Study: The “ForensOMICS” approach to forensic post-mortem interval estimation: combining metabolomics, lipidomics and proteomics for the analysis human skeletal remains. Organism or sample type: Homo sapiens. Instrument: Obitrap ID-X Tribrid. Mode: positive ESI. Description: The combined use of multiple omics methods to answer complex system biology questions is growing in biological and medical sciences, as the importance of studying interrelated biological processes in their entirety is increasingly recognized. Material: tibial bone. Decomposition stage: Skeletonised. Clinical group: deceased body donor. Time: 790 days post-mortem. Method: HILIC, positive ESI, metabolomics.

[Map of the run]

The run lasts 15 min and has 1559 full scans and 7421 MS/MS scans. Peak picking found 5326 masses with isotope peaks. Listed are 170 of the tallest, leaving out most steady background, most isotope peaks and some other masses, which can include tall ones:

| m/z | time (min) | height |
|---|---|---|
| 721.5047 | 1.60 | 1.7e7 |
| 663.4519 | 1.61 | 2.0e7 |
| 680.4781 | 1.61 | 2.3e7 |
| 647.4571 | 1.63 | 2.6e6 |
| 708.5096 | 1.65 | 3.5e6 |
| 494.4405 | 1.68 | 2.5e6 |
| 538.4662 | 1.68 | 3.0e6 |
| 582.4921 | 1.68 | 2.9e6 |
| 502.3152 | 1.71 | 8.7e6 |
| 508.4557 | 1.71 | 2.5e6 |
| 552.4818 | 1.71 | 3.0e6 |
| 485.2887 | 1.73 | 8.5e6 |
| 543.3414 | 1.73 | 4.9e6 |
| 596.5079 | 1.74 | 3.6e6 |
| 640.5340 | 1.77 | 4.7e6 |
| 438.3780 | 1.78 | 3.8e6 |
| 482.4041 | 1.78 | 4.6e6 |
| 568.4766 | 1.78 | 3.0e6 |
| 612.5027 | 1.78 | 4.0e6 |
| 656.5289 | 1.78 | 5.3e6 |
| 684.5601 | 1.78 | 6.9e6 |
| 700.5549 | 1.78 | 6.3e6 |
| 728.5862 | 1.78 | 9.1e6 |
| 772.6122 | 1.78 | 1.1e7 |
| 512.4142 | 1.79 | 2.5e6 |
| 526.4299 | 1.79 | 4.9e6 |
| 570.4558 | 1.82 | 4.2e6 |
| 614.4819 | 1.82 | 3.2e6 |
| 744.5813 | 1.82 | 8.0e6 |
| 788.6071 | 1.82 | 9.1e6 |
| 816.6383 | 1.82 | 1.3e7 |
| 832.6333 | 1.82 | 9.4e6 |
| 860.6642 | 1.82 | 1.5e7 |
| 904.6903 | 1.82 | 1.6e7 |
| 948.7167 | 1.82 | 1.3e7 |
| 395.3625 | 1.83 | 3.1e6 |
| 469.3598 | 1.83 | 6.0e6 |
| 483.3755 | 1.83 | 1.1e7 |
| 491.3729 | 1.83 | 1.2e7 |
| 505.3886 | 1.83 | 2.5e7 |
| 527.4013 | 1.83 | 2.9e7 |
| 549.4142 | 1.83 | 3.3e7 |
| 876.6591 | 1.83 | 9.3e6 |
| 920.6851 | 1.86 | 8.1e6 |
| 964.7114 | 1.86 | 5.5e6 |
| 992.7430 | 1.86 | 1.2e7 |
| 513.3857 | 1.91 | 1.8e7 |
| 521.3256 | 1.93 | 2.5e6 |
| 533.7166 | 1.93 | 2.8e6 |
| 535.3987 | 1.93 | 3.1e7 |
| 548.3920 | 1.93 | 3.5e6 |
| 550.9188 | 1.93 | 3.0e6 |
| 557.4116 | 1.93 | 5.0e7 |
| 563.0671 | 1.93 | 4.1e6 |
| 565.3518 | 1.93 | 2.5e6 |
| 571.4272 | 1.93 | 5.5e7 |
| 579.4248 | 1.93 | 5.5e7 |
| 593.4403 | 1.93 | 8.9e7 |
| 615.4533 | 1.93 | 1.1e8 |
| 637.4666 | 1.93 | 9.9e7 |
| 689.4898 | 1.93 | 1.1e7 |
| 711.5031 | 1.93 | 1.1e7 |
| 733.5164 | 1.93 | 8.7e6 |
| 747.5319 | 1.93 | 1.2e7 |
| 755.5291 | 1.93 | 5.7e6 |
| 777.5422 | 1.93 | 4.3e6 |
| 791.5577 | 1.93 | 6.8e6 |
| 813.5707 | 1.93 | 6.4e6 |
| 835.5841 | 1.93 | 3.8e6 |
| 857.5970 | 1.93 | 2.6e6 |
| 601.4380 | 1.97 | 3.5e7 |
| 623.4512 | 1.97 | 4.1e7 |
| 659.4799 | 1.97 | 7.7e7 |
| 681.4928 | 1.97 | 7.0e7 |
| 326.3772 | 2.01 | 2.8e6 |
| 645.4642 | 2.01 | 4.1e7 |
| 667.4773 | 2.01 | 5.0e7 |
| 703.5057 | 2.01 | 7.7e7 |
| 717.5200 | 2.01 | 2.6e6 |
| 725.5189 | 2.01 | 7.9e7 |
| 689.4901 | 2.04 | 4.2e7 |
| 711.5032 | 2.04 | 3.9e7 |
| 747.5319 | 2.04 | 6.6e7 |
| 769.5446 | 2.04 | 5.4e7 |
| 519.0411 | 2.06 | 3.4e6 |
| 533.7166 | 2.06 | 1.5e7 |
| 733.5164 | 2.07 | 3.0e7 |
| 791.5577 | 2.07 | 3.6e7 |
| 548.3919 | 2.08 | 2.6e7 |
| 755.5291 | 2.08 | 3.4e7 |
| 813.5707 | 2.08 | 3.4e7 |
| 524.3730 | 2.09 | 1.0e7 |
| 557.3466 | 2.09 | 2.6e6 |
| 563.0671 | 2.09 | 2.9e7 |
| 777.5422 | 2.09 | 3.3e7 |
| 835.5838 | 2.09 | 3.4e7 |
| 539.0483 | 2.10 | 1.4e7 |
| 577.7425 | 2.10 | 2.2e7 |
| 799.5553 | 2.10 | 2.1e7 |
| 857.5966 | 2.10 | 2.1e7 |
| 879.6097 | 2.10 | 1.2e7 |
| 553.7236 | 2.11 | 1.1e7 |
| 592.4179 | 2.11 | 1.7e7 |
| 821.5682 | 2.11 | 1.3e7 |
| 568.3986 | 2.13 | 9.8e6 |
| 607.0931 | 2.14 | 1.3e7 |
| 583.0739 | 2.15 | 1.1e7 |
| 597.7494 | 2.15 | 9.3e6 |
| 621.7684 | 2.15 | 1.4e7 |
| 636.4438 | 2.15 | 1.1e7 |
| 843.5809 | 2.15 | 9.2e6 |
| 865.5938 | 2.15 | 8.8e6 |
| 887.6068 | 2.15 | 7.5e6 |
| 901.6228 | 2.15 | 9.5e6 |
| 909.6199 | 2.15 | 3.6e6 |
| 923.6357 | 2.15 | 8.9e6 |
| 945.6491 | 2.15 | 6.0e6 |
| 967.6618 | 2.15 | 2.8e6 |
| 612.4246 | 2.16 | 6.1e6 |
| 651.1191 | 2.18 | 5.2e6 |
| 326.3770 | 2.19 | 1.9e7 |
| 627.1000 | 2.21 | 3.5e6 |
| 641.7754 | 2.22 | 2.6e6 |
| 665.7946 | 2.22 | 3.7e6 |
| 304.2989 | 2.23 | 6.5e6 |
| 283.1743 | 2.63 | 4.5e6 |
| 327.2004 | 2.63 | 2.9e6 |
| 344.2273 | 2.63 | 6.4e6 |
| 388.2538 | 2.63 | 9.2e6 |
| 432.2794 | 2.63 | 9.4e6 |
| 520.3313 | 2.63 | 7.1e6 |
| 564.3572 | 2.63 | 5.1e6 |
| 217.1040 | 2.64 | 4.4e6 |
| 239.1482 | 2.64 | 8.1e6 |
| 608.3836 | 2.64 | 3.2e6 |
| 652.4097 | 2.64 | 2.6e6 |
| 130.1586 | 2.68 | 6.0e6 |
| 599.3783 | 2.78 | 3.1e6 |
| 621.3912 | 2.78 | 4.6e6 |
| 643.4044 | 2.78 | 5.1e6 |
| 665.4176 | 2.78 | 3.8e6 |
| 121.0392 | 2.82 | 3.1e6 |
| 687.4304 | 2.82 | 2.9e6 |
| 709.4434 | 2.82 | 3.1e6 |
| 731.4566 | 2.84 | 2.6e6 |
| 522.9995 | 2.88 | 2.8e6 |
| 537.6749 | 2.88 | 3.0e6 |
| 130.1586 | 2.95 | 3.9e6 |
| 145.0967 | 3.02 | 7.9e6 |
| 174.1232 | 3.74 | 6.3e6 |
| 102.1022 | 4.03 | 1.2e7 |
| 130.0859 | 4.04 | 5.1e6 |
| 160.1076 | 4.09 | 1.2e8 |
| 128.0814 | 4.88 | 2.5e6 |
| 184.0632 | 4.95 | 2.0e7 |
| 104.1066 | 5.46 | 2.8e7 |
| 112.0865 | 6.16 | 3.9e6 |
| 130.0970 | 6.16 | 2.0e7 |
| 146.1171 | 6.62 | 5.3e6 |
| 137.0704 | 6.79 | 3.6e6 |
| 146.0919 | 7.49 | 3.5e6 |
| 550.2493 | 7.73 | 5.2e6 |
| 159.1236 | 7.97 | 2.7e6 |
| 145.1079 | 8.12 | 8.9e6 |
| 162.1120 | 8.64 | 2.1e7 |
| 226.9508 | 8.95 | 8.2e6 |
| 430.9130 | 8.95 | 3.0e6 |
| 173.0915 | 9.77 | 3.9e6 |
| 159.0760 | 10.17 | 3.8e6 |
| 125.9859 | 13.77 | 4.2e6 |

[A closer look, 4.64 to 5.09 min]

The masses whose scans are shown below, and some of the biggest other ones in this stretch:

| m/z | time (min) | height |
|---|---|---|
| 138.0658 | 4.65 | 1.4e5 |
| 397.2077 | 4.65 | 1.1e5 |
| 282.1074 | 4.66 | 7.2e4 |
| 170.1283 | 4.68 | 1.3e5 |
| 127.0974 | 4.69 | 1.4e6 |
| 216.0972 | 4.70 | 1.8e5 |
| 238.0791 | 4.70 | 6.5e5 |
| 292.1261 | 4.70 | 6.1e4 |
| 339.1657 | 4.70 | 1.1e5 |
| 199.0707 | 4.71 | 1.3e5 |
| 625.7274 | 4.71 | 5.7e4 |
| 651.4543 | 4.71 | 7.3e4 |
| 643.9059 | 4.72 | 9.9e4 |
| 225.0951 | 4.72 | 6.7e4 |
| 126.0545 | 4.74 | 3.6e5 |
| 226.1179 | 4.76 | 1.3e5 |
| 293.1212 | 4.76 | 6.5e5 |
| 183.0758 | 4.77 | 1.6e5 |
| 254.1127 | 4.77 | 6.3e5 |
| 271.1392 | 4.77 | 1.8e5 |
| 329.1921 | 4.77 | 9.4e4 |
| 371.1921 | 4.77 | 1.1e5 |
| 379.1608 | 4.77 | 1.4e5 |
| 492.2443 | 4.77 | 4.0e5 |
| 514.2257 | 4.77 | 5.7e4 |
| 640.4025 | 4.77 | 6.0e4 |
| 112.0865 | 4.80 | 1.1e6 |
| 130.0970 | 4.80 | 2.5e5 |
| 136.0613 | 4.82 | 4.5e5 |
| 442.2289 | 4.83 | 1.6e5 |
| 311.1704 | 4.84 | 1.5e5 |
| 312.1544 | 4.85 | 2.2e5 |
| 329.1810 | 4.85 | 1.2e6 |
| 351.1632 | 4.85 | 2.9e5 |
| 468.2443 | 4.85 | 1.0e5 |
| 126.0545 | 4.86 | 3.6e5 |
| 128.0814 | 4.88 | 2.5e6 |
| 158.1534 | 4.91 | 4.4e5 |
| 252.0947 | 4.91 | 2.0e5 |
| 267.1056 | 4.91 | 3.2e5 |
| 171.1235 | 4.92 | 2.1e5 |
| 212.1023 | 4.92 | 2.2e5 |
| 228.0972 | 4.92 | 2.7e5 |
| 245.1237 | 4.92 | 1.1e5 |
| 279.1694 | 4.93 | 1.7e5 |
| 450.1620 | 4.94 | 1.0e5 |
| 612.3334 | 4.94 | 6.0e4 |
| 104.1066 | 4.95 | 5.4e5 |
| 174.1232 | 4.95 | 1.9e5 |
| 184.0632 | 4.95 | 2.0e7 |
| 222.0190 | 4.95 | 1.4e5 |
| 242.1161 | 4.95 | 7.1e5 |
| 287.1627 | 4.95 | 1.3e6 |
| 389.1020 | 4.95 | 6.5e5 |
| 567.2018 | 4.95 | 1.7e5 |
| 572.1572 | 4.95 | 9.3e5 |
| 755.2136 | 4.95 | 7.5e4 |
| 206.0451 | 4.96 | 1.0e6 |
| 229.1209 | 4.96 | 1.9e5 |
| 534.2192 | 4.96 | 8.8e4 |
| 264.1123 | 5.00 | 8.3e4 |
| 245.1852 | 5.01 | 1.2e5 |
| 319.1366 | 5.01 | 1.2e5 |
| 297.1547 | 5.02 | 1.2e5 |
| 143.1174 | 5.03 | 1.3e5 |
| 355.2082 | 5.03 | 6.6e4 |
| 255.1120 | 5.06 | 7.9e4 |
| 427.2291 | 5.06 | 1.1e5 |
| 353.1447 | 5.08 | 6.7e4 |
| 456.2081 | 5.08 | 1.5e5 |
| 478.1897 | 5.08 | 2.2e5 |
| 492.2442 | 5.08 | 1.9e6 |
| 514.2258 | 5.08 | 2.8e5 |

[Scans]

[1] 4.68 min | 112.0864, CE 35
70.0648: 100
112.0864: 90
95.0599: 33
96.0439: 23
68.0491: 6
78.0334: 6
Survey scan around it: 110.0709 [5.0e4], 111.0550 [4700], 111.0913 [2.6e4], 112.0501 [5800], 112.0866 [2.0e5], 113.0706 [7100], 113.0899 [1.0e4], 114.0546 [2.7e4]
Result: The ion is C5H10N3+. Estimated probability 1.00.
Peaks:
- m/z 68.0491 C4H6N+ (loss of CH4N2)
- m/z 70.0648 C4H8N+ (loss of CH2N2)
- m/z 95.0599 C5H7N2+ (loss of NH3)
- m/z 112.0864 precursor

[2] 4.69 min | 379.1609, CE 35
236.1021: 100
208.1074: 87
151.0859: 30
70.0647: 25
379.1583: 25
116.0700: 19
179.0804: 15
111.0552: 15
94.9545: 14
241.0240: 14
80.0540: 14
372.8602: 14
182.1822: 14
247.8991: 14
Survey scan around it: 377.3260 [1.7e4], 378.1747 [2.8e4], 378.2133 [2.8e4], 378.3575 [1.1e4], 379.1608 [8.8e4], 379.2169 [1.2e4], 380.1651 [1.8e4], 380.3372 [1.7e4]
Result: No formula scored well. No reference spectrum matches.

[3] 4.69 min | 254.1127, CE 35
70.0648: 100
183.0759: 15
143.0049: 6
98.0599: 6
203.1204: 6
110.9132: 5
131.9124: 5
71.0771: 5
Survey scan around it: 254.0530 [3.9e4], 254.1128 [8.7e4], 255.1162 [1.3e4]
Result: The ion is C11H16N3O4+. Estimated probability 0.99. Class: Carboxylic acids and derivatives.
Peaks:
- m/z 70.0648 C4H8N+ (loss of C7H8N2O4)
- m/z 98.0599 C5H8NO+ (loss of C6H8N2O3)
- m/z 183.0759 C8H11N2O3+ (loss of C3H5NO)

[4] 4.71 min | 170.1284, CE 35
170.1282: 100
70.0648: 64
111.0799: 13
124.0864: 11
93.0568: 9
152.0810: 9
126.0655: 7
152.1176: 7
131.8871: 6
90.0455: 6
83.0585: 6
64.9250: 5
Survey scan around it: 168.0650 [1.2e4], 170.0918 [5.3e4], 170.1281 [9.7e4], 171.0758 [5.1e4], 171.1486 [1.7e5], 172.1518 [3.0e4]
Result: The ion is C8H16N3O+. Estimated probability 0.98.
Peaks:
- m/z 70.0648 C4H8N+ (loss of C4H8N2O)
- m/z 93.0568 C6H7N+•
- m/z 111.0799 C7H11O+ (loss of CH5N3)
- m/z 124.0864 C6H10N3+ (loss of C2H6O)
- m/z 126.0655 C5H8N3O+ (loss of C3H8)
- m/z 152.1176 C8H14N3+ (loss of H2O)
- m/z 170.1282 precursor

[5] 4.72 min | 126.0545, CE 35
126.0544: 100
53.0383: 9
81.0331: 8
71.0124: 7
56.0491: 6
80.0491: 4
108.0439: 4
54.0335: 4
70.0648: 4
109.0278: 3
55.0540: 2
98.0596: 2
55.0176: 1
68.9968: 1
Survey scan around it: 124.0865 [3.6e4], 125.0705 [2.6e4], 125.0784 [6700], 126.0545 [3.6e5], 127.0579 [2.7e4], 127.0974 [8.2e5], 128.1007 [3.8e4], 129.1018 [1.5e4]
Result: The ion is C6H8NO2+. Estimated probability 1.00.
Peaks:
- m/z 53.0383 C4H5+ (loss of C2H3NO2)
- m/z 54.0335 C3H4N+ (loss of C3H4O2)
- m/z 55.0176 C3H3O+ (loss of C3H5NO)
- m/z 55.0540 C4H7+ (loss of C2HNO2)
- m/z 56.0491 C3H6N+ (loss of C3H2O2)
- m/z 68.9968 C3HO2+ (loss of C3H7N)
- m/z 70.0648 C4H8N+ (loss of C2O2)
- m/z 71.0124 C3H3O2+ (loss of C3H5N)
- m/z 80.0491 C5H6N+ (loss of CH2O2)
- m/z 81.0331 C5H5O+ (loss of CH3NO)
- m/z 98.0596 C5H8NO+ (loss of CO)
- m/z 108.0439 C6H6NO+ (loss of H2O)
- m/z 109.0278 C6H5O2+ (loss of NH3)
- m/z 126.0544 precursor

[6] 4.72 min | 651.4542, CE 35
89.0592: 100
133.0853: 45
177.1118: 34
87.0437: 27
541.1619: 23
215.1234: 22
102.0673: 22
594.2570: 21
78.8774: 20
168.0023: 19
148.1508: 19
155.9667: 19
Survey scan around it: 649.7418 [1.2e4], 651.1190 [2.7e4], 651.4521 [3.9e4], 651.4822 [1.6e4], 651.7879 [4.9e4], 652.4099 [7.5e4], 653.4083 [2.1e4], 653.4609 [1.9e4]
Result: No formula scored well. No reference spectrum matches. The spectrum may be mixed.

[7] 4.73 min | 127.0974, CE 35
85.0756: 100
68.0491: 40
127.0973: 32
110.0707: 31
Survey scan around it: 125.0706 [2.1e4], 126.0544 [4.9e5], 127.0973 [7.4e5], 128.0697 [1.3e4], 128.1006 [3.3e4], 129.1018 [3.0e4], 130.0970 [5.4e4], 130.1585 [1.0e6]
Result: The ion is C5H11N4+. Estimated probability 1.00.
Peaks:
- m/z 68.0491 C4H6N+ (loss of CH5N3)
- m/z 85.0756 C4H9N2+ (loss of CH2N2)
- m/z 110.0707 C5H8N3+ (loss of NH3)
- m/z 127.0973 precursor

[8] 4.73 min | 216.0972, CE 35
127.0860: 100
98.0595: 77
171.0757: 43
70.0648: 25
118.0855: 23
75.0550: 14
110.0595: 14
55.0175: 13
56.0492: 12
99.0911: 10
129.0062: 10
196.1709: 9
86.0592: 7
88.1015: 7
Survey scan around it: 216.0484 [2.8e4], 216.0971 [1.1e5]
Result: Likely formula C8H13N3O4 ([M+H]+, ion C8H14N3O4+). Estimated probability 0.86.
Peaks:
- m/z 55.0175 C3H3O+ (loss of C5H11N3O3)
- m/z 56.0492 C3H6N+ (loss of C5H8N2O4)
- m/z 70.0648 C4H8N+ (loss of C4H6N2O4)
- m/z 75.0550 C2H7N2O+ (loss of C6H7NO3)
- m/z 86.0592 C4H8NO+ (loss of C4H6N2O3)
- m/z 98.0595 C5H8NO+ (loss of C3H6N2O3)
- m/z 99.0911 C5H11N2+ (loss of C3H3NO4)
- m/z 110.0595 C6H8NO+ (loss of C2H6N2O3)
- m/z 118.0855 C5H12NO2+ (loss of C3H2N2O2)
- m/z 127.0860 C6H11N2O+ (loss of C2H3NO3)
- m/z 171.0757 C7H11N2O3+ (loss of CH3NO)

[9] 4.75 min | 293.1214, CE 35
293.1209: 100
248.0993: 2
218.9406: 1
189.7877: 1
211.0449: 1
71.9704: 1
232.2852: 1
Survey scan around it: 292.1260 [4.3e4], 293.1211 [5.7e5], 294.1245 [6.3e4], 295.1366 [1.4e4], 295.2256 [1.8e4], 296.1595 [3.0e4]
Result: Tentative composition C11H18N4NaO4+. A better scan would help confirm this.

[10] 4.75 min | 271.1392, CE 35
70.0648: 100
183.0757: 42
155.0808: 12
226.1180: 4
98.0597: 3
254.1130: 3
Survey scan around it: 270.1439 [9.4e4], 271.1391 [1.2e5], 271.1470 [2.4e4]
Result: Likely formula C11H18N4O4 ([M+H]+, ion C11H19N4O4+). Estimated probability 0.97. Class: Carboxylic acids and derivatives.
Possible structures for C11H18N4O4 [M+H]+ (probability):
- CC(NC(=O)C1CCCN1C(=O)CNC=O)C(N)=O (in silico) 0.11
- CC(NC(=O)CNC(=O)C1CCCN1C=O)C(N)=O (in silico) 0.08
- none of these 0.81
Peaks:
- m/z 70.0648 C4H8N+
- m/z 155.0808 C7H11N2O2+ (loss of C4H8N2O2)
- m/z 183.0757 C8H11N2O3+ (loss of C3H8N2O)
- m/z 226.1180 C10H16N3O3+ (loss of CH3NO)

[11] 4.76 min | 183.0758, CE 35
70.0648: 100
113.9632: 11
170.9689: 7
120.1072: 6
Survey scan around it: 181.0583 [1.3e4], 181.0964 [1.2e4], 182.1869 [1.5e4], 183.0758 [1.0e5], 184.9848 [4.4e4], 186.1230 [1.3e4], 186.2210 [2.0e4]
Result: Appears at about the same time as scan 10, which has this ion among its fragments, so it may be a piece broken off in the ion source. Without that clue: Likely formula C8H10N2O3 ([M+H]+, ion C8H11N2O3+). Estimated probability 0.91.
Peaks:
- m/z 70.0648 C4H8N+ (loss of C4H3NO3)

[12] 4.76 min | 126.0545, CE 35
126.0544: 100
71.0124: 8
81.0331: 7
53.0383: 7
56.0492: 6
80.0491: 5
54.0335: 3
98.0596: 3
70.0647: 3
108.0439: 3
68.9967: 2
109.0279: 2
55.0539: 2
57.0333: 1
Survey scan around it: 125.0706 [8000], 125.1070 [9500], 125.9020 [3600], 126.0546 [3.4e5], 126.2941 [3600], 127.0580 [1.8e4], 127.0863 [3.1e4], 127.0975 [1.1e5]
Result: The ion is C6H8NO2+. Estimated probability 1.00.
Peaks:
- m/z 53.0383 C4H5+ (loss of C2H3NO2)
- m/z 54.0335 C3H4N+ (loss of C3H4O2)
- m/z 55.0539 C4H7+ (loss of C2HNO2)
- m/z 56.0492 C3H6N+ (loss of C3H2O2)
- m/z 57.0333 C3H5O+ (loss of C3H3NO)
- m/z 68.9967 C3HO2+ (loss of C3H7N)
- m/z 70.0647 C4H8N+ (loss of C2O2)
- m/z 71.0124 C3H3O2+ (loss of C3H5N)
- m/z 80.0491 C5H6N+ (loss of CH2O2)
- m/z 81.0331 C5H5O+ (loss of CH3NO)
- m/z 98.0596 C5H8NO+ (loss of CO)
- m/z 108.0439 C6H6NO+ (loss of H2O)
- m/z 109.0279 C6H5O2+ (loss of NH3)
- m/z 126.0544 precursor

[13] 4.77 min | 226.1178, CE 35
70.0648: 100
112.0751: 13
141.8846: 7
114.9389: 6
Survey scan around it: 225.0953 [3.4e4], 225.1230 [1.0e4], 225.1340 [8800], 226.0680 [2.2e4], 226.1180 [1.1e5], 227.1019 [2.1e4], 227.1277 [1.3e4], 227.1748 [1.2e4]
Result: Likely formula C10H15N3O3 ([M+H]+, ion C10H16N3O3+). Estimated probability 0.71.
Peaks:
- m/z 70.0648 C4H8N+ (loss of C6H8N2O3)
- m/z 112.0751 C6H10NO+ (loss of C4H6N2O2)

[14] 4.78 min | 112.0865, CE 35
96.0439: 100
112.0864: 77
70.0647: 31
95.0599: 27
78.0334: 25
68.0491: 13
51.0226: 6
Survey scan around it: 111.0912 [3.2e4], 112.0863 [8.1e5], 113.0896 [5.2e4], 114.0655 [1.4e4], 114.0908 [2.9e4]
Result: Likely formula C5H9N3 ([M+H]+, ion C5H10N3+).

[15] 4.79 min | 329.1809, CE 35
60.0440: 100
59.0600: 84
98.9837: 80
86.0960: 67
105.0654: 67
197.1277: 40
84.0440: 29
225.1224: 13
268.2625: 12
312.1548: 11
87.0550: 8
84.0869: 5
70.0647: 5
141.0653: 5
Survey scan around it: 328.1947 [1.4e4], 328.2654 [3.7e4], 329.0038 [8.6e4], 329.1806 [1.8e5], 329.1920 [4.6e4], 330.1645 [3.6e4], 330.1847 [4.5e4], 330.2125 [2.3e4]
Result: Likely formula C14H24N4O5 ([M+H]+, ion C14H25N4O5+). Estimated probability 0.95.
Possible structures for C14H24N4O5 [M+H]+ (probability):
- CC(C)CC(NC(=O)C1CCC(=O)N1)C(=O)NC(CO)C(N)=O (in silico) 0.15
- none of these 0.85
Peaks:
- m/z 59.0600 C2H7N2+
- m/z 60.0440 C2H6NO+
- m/z 70.0647 C4H8N+
- m/z 84.0440 C4H6NO+
- m/z 86.0960 C5H12N+
- m/z 87.0550 C3H7N2O+
- m/z 105.0654 C3H9N2O2+
- m/z 141.0653 C6H9N2O2+ (loss of C8H16N2O3)
- m/z 197.1277 C10H17N2O2+ (loss of C4H8N2O3)
- m/z 225.1224 C11H17N2O3+ (loss of C3H8N2O2)
- m/z 312.1548 C14H22N3O5+ (loss of NH3)

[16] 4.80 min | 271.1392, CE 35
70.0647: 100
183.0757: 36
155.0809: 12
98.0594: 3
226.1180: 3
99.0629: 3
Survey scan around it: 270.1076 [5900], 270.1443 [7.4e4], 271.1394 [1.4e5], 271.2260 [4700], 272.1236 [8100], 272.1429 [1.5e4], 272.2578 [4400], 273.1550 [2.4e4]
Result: Likely formula C11H18N4O4 ([M+H]+, ion C11H19N4O4+). Estimated probability 0.97.
Possible structures for C11H18N4O4 [M+H]+ (probability):
- CC(NC(=O)C1CCCN1C(=O)CNC=O)C(N)=O (in silico) 0.11
- CC(NC(=O)CNC(=O)C1CCCN1C=O)C(N)=O (in silico) 0.08
- none of these 0.81
Peaks:
- m/z 70.0647 C4H8N+
- m/z 155.0809 C7H11N2O2+ (loss of C4H8N2O2)
- m/z 183.0757 C8H11N2O3+ (loss of C3H8N2O)

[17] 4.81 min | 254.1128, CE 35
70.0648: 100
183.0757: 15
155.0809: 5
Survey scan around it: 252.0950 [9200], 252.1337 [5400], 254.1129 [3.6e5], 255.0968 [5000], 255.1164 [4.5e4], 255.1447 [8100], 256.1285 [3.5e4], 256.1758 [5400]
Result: Elutes with scan 10, and the two masses fit one molecule, C11H18N4O4, as [M+H]+ there and [M+H-NH3]+ here. So this ion is probably C11H16N3O4+.
Peaks:
- m/z 70.0648 C4H8N+ (loss of C7H8N2O4)
- m/z 155.0809 C7H11N2O2+ (loss of C4H5NO2)
- m/z 183.0757 C8H11N2O3+ (loss of C3H5NO)

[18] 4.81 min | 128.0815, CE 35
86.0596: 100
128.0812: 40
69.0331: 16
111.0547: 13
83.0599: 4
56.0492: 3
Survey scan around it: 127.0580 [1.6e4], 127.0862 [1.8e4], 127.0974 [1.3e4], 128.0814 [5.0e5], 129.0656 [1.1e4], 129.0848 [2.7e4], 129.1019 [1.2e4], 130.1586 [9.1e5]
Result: The ion is C5H10N3O+. Estimated probability 1.00.
Possible structures (probability):
- 4-guanidinobutanoic acid, NC(N)=NCCCC(=O)O as [M+H-H2O]+ 0.07
- NC1=NCCCC(=O)N1 as [M+H]+ (in silico) 0.04
- none of these 0.89
Peaks:
- m/z 69.0331 C4H5O+ (loss of CH5N3)
- m/z 83.0599 C4H7N2+ (loss of CH3NO)
- m/z 86.0596 C4H8NO+ (loss of CH2N2)
- m/z 111.0547 C5H7N2O+ (loss of NH3)
- m/z 128.0812 precursor

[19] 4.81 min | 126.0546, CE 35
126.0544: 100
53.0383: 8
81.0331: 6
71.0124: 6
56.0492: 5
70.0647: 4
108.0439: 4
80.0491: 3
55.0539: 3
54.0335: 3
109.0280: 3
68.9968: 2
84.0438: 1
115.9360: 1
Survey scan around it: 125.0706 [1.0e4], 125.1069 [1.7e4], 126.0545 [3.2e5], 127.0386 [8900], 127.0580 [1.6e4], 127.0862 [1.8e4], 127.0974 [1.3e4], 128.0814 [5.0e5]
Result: The ion is C6H8NO2+. Estimated probability 1.00.
Peaks:
- m/z 53.0383 C4H5+ (loss of C2H3NO2)
- m/z 54.0335 C3H4N+ (loss of C3H4O2)
- m/z 55.0539 C4H7+ (loss of C2HNO2)
- m/z 56.0492 C3H6N+ (loss of C3H2O2)
- m/z 68.9968 C3HO2+ (loss of C3H7N)
- m/z 70.0647 C4H8N+ (loss of C2O2)
- m/z 71.0124 C3H3O2+ (loss of C3H5N)
- m/z 80.0491 C5H6N+ (loss of CH2O2)
- m/z 81.0331 C5H5O+ (loss of CH3NO)
- m/z 84.0438 C4H6NO+ (loss of C2H2O)
- m/z 108.0439 C6H6NO+ (loss of H2O)
- m/z 109.0280 C6H5O2+ (loss of NH3)
- m/z 126.0544 precursor

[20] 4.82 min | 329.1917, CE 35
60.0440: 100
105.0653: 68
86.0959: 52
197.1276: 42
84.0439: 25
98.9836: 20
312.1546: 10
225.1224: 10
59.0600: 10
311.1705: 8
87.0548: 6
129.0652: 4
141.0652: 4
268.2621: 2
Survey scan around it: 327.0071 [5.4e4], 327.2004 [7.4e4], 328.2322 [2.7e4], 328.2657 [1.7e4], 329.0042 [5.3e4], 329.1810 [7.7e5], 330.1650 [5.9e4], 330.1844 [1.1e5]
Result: No formula scored well. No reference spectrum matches. The spectrum may be mixed.

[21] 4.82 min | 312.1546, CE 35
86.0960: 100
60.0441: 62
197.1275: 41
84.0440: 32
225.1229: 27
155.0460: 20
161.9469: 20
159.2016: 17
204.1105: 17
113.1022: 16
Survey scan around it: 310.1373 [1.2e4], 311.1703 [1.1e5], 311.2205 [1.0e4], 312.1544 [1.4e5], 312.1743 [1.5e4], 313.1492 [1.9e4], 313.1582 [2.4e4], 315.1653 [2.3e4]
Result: Appears at about the same time as scan 15, and the two masses fit one molecule, C14H24N4O5, as [M+H]+ there and [M+H-NH3]+ here. That would make the ion C14H22N3O5+.
Peaks:
- m/z 60.0441 C2H6NO+
- m/z 84.0440 C4H6NO+
- m/z 86.0960 C5H12N+
- m/z 197.1275 C10H17N2O2+ (loss of C4H5NO3)
- m/z 225.1229 C11H17N2O3+ (loss of C3H5NO2)

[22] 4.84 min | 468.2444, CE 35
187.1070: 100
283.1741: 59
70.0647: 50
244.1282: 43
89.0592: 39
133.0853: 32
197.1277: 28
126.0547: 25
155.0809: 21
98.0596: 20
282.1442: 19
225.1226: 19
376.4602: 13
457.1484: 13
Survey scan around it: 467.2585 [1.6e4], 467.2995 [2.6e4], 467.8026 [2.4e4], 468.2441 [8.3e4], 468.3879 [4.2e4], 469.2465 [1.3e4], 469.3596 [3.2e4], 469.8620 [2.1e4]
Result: Tentative composition C21H34N5O7+. Estimated probability 0.51.
Peaks:
- m/z 70.0647 C4H8N+
- m/z 89.0592 C4H9O2+
- m/z 98.0596 C5H8NO+
- m/z 126.0547 C6H8NO2+
- m/z 133.0853 C6H13O3+
- m/z 155.0809 C7H11N2O2+
- m/z 187.1070 C8H15N2O3+
- m/z 197.1277 C10H17N2O2+
- m/z 225.1226 C11H17N2O3+
- m/z 244.1282 C10H18N3O4+
- m/z 282.1442 C13H20N3O4+ (loss of C8H14N2O3)
- m/z 283.1741 C12H27O7+ (loss of C9H7N5)

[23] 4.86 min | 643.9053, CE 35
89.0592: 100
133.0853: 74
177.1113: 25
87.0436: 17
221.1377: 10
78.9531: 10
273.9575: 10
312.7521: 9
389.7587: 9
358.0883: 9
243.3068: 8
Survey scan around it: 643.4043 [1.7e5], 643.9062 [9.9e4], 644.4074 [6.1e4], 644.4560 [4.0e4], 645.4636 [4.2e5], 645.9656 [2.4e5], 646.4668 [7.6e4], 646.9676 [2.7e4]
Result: No formula scored well. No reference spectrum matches. The spectrum may be mixed.

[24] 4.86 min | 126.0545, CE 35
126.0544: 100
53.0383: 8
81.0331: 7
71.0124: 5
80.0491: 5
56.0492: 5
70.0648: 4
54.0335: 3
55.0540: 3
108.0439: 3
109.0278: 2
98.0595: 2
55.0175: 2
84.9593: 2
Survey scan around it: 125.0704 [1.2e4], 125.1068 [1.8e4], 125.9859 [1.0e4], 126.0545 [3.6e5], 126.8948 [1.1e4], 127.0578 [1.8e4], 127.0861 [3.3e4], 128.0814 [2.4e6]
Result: The ion is C6H8NO2+. Estimated probability 1.00.
Peaks:
- m/z 53.0383 C4H5+ (loss of C2H3NO2)
- m/z 54.0335 C3H4N+ (loss of C3H4O2)
- m/z 55.0175 C3H3O+ (loss of C3H5NO)
- m/z 55.0540 C4H7+ (loss of C2HNO2)
- m/z 56.0492 C3H6N+ (loss of C3H2O2)
- m/z 70.0648 C4H8N+ (loss of C2O2)
- m/z 71.0124 C3H3O2+ (loss of C3H5N)
- m/z 80.0491 C5H6N+ (loss of CH2O2)
- m/z 81.0331 C5H5O+ (loss of CH3NO)
- m/z 98.0595 C5H8NO+ (loss of CO)
- m/z 108.0439 C6H6NO+ (loss of H2O)
- m/z 109.0278 C6H5O2+ (loss of NH3)
- m/z 126.0544 precursor

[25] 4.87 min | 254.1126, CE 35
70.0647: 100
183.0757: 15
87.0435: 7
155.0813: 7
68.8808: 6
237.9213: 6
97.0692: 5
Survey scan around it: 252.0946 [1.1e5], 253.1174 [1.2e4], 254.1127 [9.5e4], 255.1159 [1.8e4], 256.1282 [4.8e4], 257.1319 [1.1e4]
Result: Appears at about the same time as scan 10, and together they fit one molecule, C11H18N4O4, as [M+H]+ there and [M+H-NH3]+ here. That would make the ion C11H16N3O4+.
Peaks:
- m/z 70.0647 C4H8N+ (loss of C7H8N2O4)
- m/z 87.0435 C4H7O2+ (loss of C7H9N3O2)
- m/z 155.0813 C7H11N2O2+ (loss of C4H5NO2)
- m/z 183.0757 C8H11N2O3+ (loss of C3H5NO)

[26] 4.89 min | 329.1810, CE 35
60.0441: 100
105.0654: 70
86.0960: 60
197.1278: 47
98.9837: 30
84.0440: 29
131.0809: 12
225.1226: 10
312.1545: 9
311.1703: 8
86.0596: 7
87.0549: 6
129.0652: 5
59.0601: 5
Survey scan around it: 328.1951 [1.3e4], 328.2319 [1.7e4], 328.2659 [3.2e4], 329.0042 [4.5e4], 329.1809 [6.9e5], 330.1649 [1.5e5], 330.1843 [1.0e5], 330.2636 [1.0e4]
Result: Likely formula C14H24N4O5 ([M+H]+, ion C14H25N4O5+). Estimated probability 0.96.
Possible structures for C14H24N4O5 [M+H]+ (probability):
- CC(C)CC(NC(=O)C1CCC(=O)N1)C(=O)NC(CO)C(N)=O (in silico) 0.15
- none of these 0.85
Peaks:
- m/z 59.0601 C2H7N2+
- m/z 60.0441 C2H6NO+
- m/z 84.0440 C4H6NO+
- m/z 86.0596 C4H8NO+
- m/z 86.0960 C5H12N+
- m/z 87.0549 C3H7N2O+
- m/z 105.0654 C3H9N2O2+
- m/z 129.0652 C5H9N2O2+
- m/z 131.0809 C5H11N2O2+ (loss of C9H14N2O3)
- m/z 197.1278 C10H17N2O2+ (loss of C4H8N2O3)
- m/z 225.1226 C11H17N2O3+ (loss of C3H8N2O2)
- m/z 311.1703 C14H23N4O4+ (loss of H2O)
- m/z 312.1545 C14H22N3O5+ (loss of NH3)

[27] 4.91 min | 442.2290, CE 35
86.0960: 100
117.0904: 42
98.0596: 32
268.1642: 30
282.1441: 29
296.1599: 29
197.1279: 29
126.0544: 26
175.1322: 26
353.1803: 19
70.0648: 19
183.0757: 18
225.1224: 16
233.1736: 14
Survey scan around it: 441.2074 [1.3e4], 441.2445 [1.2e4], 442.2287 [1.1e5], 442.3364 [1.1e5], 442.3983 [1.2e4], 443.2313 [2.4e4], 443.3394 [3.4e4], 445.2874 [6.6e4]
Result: No formula scored well. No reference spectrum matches. The spectrum may be mixed.

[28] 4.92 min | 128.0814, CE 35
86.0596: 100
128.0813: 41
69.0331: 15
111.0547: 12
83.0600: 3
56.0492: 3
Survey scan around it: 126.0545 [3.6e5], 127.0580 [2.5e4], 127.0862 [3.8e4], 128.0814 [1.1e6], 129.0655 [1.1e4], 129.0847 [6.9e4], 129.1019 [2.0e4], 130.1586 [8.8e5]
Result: The ion is C5H10N3O+. Estimated probability 1.00.
Peaks:
- m/z 69.0331 C4H5O+ (loss of CH5N3)
- m/z 86.0596 C4H8NO+ (loss of CH2N2)
- m/z 111.0547 C5H7N2O+ (loss of NH3)
- m/z 128.0813 precursor

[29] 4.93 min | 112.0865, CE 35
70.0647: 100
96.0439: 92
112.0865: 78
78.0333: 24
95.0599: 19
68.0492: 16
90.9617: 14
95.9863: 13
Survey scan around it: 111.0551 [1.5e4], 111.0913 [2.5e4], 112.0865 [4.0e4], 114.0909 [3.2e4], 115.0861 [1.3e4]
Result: The ion is C5H10N3+. May be an in-source fragment.

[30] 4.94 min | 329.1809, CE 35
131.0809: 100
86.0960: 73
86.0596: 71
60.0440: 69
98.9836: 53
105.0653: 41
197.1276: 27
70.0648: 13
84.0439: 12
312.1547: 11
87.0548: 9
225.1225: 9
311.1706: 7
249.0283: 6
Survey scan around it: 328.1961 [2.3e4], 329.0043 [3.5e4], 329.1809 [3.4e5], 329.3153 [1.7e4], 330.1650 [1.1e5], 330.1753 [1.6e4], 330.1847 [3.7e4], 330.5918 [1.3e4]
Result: Likely formula C14H24N4O5 ([M+H]+, ion C14H25N4O5+). Estimated probability 0.86.
Peaks:
- m/z 60.0440 C2H6NO+
- m/z 70.0648 C4H8N+
- m/z 84.0439 C4H6NO+
- m/z 86.0596 C4H8NO+
- m/z 86.0960 C5H12N+
- m/z 87.0548 C3H7N2O+
- m/z 105.0653 C3H9N2O2+
- m/z 131.0809 C5H11N2O2+ (loss of C9H14N2O3)
- m/z 197.1276 C10H17N2O2+ (loss of C4H8N2O3)
- m/z 225.1225 C11H17N2O3+ (loss of C3H8N2O2)
- m/z 311.1706 C14H23N4O4+ (loss of H2O)
- m/z 312.1547 C14H22N3O5+ (loss of NH3)

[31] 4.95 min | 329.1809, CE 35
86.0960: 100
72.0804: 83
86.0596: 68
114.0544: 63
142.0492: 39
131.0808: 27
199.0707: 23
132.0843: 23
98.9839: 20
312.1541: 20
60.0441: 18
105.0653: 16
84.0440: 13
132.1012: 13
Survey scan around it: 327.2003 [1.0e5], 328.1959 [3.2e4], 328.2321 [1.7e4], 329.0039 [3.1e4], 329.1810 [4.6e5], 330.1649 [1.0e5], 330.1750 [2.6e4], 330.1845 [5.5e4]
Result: Likely formula C14H24N4O5 ([M+H]+, ion C14H25N4O5+). Estimated probability 0.84.
Peaks:
- m/z 60.0441 C2H6NO+
- m/z 72.0804 C4H10N+
- m/z 84.0440 C4H6NO+
- m/z 86.0596 C4H8NO+
- m/z 86.0960 C5H12N+
- m/z 105.0653 C3H9N2O2+
- m/z 114.0544 C5H8NO2+
- m/z 131.0808 C5H11N2O2+ (loss of C9H14N2O3)
- m/z 132.1012 C6H14NO2+ (loss of C8H11N3O3)
- m/z 142.0492 C6H8NO3+ (loss of C8H17N3O2)
- m/z 199.0707 C8H11N2O4+ (loss of C6H14N2O)
- m/z 312.1541 C14H22N3O5+ (loss of NH3)

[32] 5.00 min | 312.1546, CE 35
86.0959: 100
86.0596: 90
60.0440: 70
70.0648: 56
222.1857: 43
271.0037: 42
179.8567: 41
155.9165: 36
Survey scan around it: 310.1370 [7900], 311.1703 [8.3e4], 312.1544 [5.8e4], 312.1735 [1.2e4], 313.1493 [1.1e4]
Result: This mass peaks at the same time as that of scan 15, and together they fit one molecule, C14H24N4O5, as [M+H]+ there and [M+H-NH3]+ here. That would make the ion C14H22N3O5+.
Peaks:
- m/z 60.0440 C2H6NO+
- m/z 70.0648 C4H8N+
- m/z 86.0596 C4H8NO+
- m/z 86.0959 C5H12N+

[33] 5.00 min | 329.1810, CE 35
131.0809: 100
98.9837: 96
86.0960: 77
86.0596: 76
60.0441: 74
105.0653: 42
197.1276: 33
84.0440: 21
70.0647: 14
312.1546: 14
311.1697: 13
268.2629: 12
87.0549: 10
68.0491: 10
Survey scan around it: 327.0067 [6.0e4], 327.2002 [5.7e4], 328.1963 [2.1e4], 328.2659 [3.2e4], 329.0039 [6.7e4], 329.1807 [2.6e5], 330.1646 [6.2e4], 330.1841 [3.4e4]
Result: Likely formula C14H24N4O5 ([M+H]+, ion C14H25N4O5+). Estimated probability 0.86.
Peaks:
- m/z 60.0441 C2H6NO+
- m/z 68.0491 C4H6N+
- m/z 70.0647 C4H8N+
- m/z 84.0440 C4H6NO+
- m/z 86.0596 C4H8NO+
- m/z 86.0960 C5H12N+
- m/z 87.0549 C3H7N2O+
- m/z 105.0653 C3H9N2O2+
- m/z 131.0809 C5H11N2O2+ (loss of C9H14N2O3)
- m/z 197.1276 C10H17N2O2+ (loss of C4H8N2O3)
- m/z 311.1697 C14H23N4O4+ (loss of H2O)
- m/z 312.1546 C14H22N3O5+ (loss of NH3)

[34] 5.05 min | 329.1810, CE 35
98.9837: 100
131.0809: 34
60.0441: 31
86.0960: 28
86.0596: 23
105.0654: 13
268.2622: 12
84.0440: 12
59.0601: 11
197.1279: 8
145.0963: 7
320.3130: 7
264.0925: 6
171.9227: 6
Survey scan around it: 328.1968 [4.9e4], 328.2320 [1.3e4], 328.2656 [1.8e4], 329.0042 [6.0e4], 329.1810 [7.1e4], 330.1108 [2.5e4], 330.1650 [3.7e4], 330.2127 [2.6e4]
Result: Likely formula C14H24N4O5 ([M+H]+, ion C14H25N4O5+). A better scan would help confirm this. Estimated probability 0.79.
Peaks:
- m/z 59.0601 C2H7N2+
- m/z 60.0441 C2H6NO+
- m/z 84.0440 C4H6NO+
- m/z 86.0596 C4H8NO+
- m/z 86.0960 C5H12N+
- m/z 105.0654 C3H9N2O2+
- m/z 131.0809 C5H11N2O2+ (loss of C9H14N2O3)
- m/z 145.0963 C6H13N2O2+ (loss of C8H12N2O3)
- m/z 197.1279 C10H17N2O2+ (loss of C4H8N2O3)

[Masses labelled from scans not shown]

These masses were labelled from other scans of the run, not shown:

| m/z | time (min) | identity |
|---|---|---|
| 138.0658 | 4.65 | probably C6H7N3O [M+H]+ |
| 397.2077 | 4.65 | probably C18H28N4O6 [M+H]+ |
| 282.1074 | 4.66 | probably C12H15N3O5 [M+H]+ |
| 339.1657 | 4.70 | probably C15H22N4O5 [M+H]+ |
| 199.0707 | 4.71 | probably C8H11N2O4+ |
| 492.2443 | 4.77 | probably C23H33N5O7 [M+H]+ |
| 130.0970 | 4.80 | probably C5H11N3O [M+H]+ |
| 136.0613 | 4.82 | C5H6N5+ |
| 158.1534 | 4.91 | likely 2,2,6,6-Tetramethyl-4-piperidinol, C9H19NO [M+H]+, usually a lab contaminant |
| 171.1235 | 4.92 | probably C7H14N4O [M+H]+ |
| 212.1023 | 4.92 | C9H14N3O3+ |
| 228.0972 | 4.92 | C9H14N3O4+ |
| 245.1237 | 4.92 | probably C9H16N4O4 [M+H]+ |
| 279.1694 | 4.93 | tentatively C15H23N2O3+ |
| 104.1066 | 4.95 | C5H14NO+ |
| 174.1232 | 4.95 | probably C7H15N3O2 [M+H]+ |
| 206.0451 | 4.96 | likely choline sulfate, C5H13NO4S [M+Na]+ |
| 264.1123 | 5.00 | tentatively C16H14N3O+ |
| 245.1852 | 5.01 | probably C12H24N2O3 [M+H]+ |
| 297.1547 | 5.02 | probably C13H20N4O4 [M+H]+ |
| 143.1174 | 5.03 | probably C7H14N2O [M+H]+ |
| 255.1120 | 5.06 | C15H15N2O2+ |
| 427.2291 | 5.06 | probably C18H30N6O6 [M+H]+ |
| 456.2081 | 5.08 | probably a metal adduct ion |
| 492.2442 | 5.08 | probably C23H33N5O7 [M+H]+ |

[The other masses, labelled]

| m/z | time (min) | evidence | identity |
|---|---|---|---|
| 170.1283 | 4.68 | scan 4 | C8H16N3O+ |
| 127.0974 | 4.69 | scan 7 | C5H11N4+ |
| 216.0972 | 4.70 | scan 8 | probably C8H13N3O4 [M+H]+ |
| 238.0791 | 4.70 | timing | probably [M+Na]+ of the molecule that gives 216.0972 (C8H13N3O4) |
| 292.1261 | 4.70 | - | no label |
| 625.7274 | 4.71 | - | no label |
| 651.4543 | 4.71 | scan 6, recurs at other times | no label (perhaps background, or a peak's tail) |
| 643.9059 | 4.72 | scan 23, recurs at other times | no label (perhaps background, or a peak's tail) |
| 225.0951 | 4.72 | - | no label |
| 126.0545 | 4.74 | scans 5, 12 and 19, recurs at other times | C6H8NO2+ (perhaps background, or a peak's tail) |
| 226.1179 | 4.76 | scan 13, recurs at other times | probably C10H15N3O3 [M+H]+ (perhaps background, or a peak's tail) |
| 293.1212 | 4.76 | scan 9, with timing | probably [M+Na]+ of the molecule that gives 271.1392 (C11H18N4O4) |
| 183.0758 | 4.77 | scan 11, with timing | C8H11N2O3+, probably an in-source fragment of the molecule that gives 271.1392 (C11H18N4O4) |
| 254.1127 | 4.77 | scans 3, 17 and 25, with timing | probably [M+H-NH3]+ of the molecule that gives 271.1392 (C11H18N4O4) |
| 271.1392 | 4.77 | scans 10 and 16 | probably C11H18N4O4 [M+H]+ |
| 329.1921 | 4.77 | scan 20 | no label |
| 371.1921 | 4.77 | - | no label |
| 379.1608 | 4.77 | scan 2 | no label |
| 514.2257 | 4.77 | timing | probably [M+Na]+ of the molecule that gives 492.2443 (C23H33N5O7) |
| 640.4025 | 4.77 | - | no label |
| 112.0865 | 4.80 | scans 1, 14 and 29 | probably C5H9N3 [M+H]+ |
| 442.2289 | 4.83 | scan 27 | no label |
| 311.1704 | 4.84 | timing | probably [M+H-H2O]+ of the molecule that gives 329.1810 (C14H24N4O5) |
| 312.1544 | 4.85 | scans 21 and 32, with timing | probably [M+H-NH3]+ of the molecule that gives 329.1810 (C14H24N4O5) |
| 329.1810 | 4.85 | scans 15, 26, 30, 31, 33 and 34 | probably C14H24N4O5 [M+H]+ |
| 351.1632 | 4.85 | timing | probably [M+Na]+ of the molecule that gives 329.1810 (C14H24N4O5) |
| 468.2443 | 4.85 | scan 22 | tentatively C21H34N5O7+ |
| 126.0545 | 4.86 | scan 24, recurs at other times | C6H8NO2+ (perhaps background, or a peak's tail) |
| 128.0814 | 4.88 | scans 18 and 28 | C5H10N3O+ |
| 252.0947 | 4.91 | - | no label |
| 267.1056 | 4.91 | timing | probably [M+Na]+ of the molecule that gives 245.1237 (C9H16N4O4) |
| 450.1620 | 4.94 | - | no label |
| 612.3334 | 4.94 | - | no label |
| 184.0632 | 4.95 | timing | probably [M+H]+ of the molecule that gives 206.0451 (likely choline sulfate) |
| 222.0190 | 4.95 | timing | probably [M+K]+ of the molecule that gives 206.0451 (likely choline sulfate) |
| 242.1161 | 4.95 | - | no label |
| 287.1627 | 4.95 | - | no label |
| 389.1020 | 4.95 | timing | probably [2M+Na]+ of the molecule that gives 206.0451 (likely choline sulfate) |
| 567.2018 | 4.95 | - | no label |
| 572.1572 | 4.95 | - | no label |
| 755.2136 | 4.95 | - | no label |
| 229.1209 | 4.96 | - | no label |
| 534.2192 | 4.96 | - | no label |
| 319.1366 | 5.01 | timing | probably [M+Na]+ of the molecule that gives 297.1547 (C13H20N4O4) |
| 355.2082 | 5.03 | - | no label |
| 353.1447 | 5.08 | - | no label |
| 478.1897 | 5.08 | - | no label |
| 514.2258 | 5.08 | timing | probably [M+Na]+ of the molecule that gives 492.2442 (C23H33N5O7) |

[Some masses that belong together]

- At 4.70 min, 2 masses probably come from one molecule, C8H13N3O4: 216.0972 [M+H]+ and 238.0791 [M+Na]+.
- At 4.77 min, 4 masses probably come from one molecule, C11H18N4O4: 271.1392 [M+H]+, 293.1212 [M+Na]+, 254.1127 [M+H-NH3]+ and 183.0758 fragment.
- At 4.77 min, 2 masses probably come from one molecule, C23H33N5O7: 492.2443 [M+H]+ and 514.2257 [M+Na]+.
- At 4.85 min, 4 masses probably come from one molecule, C14H24N4O5: 329.1810 [M+H]+, 351.1632 [M+Na]+, 311.1704 [M+H-H2O]+ and 312.1544 [M+H-NH3]+.
- At 4.92 min, 2 masses probably come from one molecule, C9H16N4O4: 245.1237 [M+H]+ and 267.1056 [M+Na]+.
- At 4.96 min, 4 masses probably come from one molecule, likely choline sulfate (C5H13NO4S): 206.0451 [M+Na]+, 184.0632 [M+H]+, 222.0190 [M+K]+ and 389.1020 [2M+Na]+.
- At 5.02 min, 2 masses probably come from one molecule, C13H20N4O4: 297.1547 [M+H]+ and 319.1366 [M+Na]+.
- At 5.08 min, 2 masses probably come from one molecule, C23H33N5O7: 492.2442 [M+H]+ and 514.2258 [M+Na]+.